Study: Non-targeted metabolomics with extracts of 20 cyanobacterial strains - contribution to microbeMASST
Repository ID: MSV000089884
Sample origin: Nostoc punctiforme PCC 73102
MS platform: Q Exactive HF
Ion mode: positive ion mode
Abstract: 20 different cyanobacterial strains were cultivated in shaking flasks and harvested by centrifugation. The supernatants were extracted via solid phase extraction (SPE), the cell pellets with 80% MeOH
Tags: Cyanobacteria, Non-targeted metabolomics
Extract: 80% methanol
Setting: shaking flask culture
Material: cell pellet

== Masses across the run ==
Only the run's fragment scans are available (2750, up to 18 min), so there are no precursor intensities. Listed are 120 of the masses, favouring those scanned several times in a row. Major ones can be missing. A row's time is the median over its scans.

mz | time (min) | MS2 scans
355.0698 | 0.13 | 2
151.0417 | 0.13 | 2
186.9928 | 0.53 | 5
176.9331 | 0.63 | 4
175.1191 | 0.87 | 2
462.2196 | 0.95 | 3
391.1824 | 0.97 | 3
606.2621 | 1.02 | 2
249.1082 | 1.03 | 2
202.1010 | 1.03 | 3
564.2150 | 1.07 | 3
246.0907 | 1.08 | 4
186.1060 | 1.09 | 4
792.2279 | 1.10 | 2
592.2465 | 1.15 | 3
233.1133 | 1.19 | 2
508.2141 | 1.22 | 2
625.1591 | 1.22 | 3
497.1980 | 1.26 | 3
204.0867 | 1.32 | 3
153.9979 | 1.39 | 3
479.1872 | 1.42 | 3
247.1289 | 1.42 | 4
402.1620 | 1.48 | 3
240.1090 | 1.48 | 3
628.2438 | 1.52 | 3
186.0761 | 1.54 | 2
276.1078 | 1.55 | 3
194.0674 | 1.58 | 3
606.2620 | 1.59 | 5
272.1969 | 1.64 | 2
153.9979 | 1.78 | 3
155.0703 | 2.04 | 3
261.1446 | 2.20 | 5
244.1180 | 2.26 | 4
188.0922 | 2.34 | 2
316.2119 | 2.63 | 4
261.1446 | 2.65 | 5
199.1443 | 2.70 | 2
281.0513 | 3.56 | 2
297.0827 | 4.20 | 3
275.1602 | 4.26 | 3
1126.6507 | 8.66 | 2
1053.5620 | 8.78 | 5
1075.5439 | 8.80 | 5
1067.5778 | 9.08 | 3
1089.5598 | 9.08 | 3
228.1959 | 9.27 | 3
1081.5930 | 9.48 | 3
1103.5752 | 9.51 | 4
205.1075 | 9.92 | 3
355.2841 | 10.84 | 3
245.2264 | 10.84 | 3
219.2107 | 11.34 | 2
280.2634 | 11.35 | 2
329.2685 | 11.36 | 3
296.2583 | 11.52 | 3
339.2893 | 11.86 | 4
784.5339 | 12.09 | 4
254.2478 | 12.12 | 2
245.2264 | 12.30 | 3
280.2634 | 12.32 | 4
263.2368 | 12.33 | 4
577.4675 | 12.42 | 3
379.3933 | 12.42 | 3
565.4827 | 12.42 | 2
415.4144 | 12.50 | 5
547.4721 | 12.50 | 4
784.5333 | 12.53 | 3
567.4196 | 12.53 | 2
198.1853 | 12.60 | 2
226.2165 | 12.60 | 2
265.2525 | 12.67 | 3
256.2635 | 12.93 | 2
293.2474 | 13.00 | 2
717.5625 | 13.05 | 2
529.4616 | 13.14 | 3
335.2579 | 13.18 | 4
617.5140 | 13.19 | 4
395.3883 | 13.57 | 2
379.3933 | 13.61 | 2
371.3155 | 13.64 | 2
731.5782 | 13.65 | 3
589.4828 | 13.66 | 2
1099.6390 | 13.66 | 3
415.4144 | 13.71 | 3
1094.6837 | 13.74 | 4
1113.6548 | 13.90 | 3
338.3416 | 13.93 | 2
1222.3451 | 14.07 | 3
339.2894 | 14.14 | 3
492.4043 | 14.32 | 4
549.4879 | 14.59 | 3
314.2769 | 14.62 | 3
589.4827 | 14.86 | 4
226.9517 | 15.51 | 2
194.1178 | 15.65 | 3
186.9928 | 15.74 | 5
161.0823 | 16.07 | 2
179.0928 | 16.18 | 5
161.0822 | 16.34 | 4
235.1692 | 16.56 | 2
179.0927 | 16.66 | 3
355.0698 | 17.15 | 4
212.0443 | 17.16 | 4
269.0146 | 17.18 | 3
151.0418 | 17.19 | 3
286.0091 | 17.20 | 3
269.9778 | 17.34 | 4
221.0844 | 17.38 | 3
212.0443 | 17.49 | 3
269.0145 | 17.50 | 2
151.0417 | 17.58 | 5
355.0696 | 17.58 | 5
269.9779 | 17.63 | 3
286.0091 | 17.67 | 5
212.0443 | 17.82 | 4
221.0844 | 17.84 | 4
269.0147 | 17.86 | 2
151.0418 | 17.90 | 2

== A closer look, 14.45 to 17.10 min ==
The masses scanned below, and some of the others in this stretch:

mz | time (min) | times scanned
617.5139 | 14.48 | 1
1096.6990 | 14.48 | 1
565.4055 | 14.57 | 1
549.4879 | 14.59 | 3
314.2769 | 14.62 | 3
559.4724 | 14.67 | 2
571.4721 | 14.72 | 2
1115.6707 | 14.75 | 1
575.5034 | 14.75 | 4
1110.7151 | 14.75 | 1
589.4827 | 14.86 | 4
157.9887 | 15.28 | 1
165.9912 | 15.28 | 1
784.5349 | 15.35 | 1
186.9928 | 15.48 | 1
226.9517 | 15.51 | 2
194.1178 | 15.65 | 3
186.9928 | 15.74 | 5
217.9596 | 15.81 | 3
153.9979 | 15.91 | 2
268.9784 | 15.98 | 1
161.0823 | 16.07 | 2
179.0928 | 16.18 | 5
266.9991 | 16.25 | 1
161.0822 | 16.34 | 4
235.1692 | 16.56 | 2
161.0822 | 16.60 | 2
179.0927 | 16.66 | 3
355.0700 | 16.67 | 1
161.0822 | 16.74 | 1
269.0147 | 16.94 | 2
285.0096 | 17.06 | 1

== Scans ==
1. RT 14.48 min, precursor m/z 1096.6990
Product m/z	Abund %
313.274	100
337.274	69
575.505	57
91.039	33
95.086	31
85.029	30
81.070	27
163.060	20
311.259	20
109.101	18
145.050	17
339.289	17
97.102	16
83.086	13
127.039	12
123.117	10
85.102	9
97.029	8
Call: Small ions: 163.060 C6H11O5+, 145.050 C6H9O4+, 127.039 C6H7O3+, 123.117 C9H15+, 109.101 C8H13+, 97.102 C7H13+, 97.029 C5H5O2+, 95.086 C7H11+, 91.039 C3H7O3+, 85.102 C6H13+, 85.029 C4H5O2+, 83.086 C6H11+, 81.070 C6H9+. Possible markers: 163.060 (hexose oxonium). Formula: undetermined. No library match.

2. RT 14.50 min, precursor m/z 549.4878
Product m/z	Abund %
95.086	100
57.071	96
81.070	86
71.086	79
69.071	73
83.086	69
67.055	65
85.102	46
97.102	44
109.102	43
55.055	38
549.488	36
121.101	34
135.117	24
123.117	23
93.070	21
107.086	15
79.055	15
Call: Composition C35H65O4+; not identified further. Estimated probability 1.00. Likely class: Glycerolipids.
Peak assignments: 55.055 = C4H7+; 57.071 = C4H9+; 67.055 = C5H7+; 69.071 = C5H9+; 71.086 = C5H11+; 79.055 = C6H7+; 81.070 = C6H9+; 83.086 = C6H11+; 85.102 = C6H13+; 93.070 = C7H9+; 95.086 = C7H11+; 97.102 = C7H13+; 107.086 = C8H11+; 109.102 = C8H13+; 121.101 = C9H13+; 123.117 = C9H15+; 135.117 = C10H15+; 549.488 = C35H65O4+ precursor

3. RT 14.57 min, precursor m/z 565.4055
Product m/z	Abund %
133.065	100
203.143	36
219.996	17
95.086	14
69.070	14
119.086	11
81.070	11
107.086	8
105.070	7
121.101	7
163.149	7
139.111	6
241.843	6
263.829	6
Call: Canthaxanthin (Euglenanone), CC(C=CC=C(C)C=CC1=C(C)C(=O)CCC1(C)C)=CC=CC=C(C)C=CC=C(C)C=CC1=C(C)C(=O)CCC1(C)C or a close isomer (C40H52O2, [M+H]+). Estimated probability 0.98. Likely class: Prenol lipids.
Peak assignments: 69.070 = C5H9+; 81.070 = C6H9+; 95.086 = C7H11+; 105.070 = C8H9+; 107.086 = C8H11+; 119.086 = C9H11+; 121.101 = C9H13+; 133.065 = C9H9O+; 139.111 = C9H15O+; 163.149 = C12H19+; 203.143 = C14H19O+
Possible structures for C40H52O2 [M+H]+ (probability): Canthaxanthin (Euglenanone), CC(C=CC=C(C)C=CC1=C(C)C(=O)CCC1(C)C)=CC=CC=C(C)C=CC=C(C)C=CC1=C(C)C(=O)CCC1(C)C 0.41; CC(C=CC=C(C)C=CC1=CC(=O)C(C)CC1(C)C)=CC=CC=C(C)C=CC=C(C)C=CC1=C(C)C(=O)CCC1(C)C 0.06; CC(C=CC=C(C)C=CC1=C(C)C(=O)CCC1(C)C)=CC=CC=C(C)C=CC=C(C)C=CC1=C(C)CCC(=O)C1(C)C 0.03; CC(C)=CCC(=O)C(C)=CC=CC(C)=CC=CC(C)=CC=CC=C(C)C=CC=C(C)C=CC1=C(C)C(=O)CCC1(C)C 0.03; other 0.47

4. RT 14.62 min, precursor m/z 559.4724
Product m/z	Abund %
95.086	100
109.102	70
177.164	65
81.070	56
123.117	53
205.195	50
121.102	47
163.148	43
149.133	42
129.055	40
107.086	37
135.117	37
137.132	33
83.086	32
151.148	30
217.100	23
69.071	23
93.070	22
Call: Composition C36H63O4+; not identified further. Estimated probability 0.93.
Peak assignments: 69.071 = C5H9+; 81.070 = C6H9+; 83.086 = C6H11+; 93.070 = C7H9+; 95.086 = C7H11+; 107.086 = C8H11+; 109.102 = C8H13+; 121.102 = C9H13+; 123.117 = C9H15+; 129.055 = C6H9O3+; 135.117 = C10H15+; 137.132 = C10H17+; 149.133 = C11H17+; 151.148 = C11H19+; 163.148 = C12H19+; 177.164 = C13H21+; 205.195 = C15H25+

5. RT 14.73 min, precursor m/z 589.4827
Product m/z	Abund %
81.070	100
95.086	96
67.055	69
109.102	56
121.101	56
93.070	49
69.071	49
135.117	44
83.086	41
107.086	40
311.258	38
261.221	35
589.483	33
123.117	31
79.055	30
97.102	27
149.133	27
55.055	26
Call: Tentative composition C37H65O5+.
Peak assignments: 55.055 = C4H7+; 67.055 = C5H7+; 69.071 = C5H9+; 79.055 = C6H7+; 81.070 = C6H9+; 83.086 = C6H11+; 93.070 = C7H9+; 95.086 = C7H11+; 97.102 = C7H13+; 107.086 = C8H11+; 109.102 = C8H13+; 121.101 = C9H13+; 123.117 = C9H15+; 135.117 = C10H15+; 149.133 = C11H17+; 261.221 = C18H29O+; 311.258 = C19H35O3+; 589.483 = C37H65O5+ precursor

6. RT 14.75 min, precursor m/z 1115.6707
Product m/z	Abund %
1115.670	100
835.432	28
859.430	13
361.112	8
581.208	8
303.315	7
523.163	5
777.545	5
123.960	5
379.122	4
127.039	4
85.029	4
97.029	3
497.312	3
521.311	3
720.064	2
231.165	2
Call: Small ions: 127.039 C6H7O3+, 97.029 C5H5O2+, 85.029 C4H5O2+. Formula: undetermined. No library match.

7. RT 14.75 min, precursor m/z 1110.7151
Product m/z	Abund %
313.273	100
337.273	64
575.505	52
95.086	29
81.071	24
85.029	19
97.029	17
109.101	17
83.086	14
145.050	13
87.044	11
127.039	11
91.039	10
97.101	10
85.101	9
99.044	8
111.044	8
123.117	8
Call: Small ions: 127.039 C6H7O3+, 123.117 C9H15+, 111.044 C6H7O2+, 99.044 C5H7O2+, 97.101 C7H13+, 97.029 C5H5O2+, 95.086 C7H11+, 91.039 C3H7O3+, 87.044 C4H7O2+, 85.101 C6H13+, 85.029 C4H5O2+, 83.086 C6H11+, 81.071 C6H9+. Formula: undetermined. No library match.

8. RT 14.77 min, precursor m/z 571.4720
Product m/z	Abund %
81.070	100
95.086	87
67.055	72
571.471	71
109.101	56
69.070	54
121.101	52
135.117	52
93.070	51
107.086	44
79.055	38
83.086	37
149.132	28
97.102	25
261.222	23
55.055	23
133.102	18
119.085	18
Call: Composition C37H63O4+; not identified further. Estimated probability 0.93. Likely class: Glycerolipids.
Peak assignments: 55.055 = C4H7+; 67.055 = C5H7+; 69.070 = C5H9+; 79.055 = C6H7+; 81.070 = C6H9+; 83.086 = C6H11+; 93.070 = C7H9+; 95.086 = C7H11+; 97.102 = C7H13+; 107.086 = C8H11+; 109.101 = C8H13+; 119.085 = C9H11+; 121.101 = C9H13+; 133.102 = C10H13+; 135.117 = C10H15+; 149.132 = C11H17+; 261.222 = C18H29O+; 571.471 = C37H63O4+ precursor

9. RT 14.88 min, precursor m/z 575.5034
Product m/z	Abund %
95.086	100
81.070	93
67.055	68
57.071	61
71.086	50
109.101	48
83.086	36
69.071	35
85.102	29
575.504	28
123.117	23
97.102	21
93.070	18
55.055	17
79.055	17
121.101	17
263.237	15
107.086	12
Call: Composition C37H67O4+; not identified further. Estimated probability 1.00. Likely class: Glycerolipids.
Peak assignments: 55.055 = C4H7+; 57.071 = C4H9+; 67.055 = C5H7+; 69.071 = C5H9+; 71.086 = C5H11+; 79.055 = C6H7+; 81.070 = C6H9+; 83.086 = C6H11+; 85.102 = C6H13+; 93.070 = C7H9+; 95.086 = C7H11+; 97.102 = C7H13+; 107.086 = C8H11+; 109.101 = C8H13+; 121.101 = C9H13+; 123.117 = C9H15+; 575.504 = C37H67O4+ precursor

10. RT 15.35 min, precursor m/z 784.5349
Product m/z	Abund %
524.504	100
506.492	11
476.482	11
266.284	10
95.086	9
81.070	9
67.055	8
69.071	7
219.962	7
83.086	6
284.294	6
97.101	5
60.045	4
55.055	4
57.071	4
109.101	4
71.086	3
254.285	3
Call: Composition C39H79NO12P+; not identified further.

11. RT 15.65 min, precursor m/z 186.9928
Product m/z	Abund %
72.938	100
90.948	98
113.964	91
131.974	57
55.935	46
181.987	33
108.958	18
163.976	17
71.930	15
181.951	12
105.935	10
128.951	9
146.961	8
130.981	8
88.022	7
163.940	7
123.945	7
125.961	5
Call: Reads as inorganic or metal-containing ion. Estimated probability 0.80.

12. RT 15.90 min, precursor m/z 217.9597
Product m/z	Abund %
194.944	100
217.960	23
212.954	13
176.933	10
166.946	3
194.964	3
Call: Reads as inorganic or metal-containing ion. Estimated probability 0.80.

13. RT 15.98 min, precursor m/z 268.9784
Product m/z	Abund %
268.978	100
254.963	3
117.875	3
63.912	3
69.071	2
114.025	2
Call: Reads as inorganic or metal-containing ion. Estimated probability 0.65.

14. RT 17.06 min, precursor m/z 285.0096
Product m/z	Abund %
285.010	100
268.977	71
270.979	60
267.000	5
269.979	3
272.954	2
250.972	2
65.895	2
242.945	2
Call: Reads as inorganic or metal-containing ion. Estimated probability 0.80.

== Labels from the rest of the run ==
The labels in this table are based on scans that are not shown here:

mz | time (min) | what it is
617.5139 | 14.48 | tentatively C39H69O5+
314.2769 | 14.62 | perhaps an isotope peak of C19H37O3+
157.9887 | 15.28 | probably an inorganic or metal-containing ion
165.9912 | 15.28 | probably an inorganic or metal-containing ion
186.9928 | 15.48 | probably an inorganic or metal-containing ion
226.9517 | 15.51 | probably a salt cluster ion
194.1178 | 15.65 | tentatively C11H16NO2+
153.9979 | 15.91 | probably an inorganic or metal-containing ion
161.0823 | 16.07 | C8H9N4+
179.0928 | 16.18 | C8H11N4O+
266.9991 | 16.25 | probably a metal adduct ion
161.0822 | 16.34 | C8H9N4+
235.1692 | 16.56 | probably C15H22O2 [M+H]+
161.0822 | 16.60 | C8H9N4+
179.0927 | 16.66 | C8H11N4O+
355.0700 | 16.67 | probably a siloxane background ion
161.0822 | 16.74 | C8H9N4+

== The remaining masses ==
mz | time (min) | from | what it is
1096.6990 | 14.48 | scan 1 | unlabelled
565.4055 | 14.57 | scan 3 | Canthaxanthin (Euglenanone) or an isomer, C40H52O2 [M+H]+
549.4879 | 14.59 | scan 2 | C35H65O4+
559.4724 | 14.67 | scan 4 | C36H63O4+
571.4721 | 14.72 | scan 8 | C37H63O4+
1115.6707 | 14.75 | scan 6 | unlabelled
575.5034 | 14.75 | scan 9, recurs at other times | C37H67O4+ (perhaps background, or a peak's tail)
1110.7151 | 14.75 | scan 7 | unlabelled
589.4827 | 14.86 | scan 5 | tentatively C37H65O5+
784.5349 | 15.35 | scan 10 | probably C39H79NO12P+
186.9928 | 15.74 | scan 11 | probably an inorganic or metal-containing ion
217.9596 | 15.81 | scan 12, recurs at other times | probably an inorganic or metal-containing ion (perhaps background, or a peak's tail)
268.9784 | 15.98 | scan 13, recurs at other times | probably an inorganic or metal-containing ion (perhaps background, or a peak's tail)
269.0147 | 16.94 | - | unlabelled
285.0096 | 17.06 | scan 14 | probably an inorganic or metal-containing ion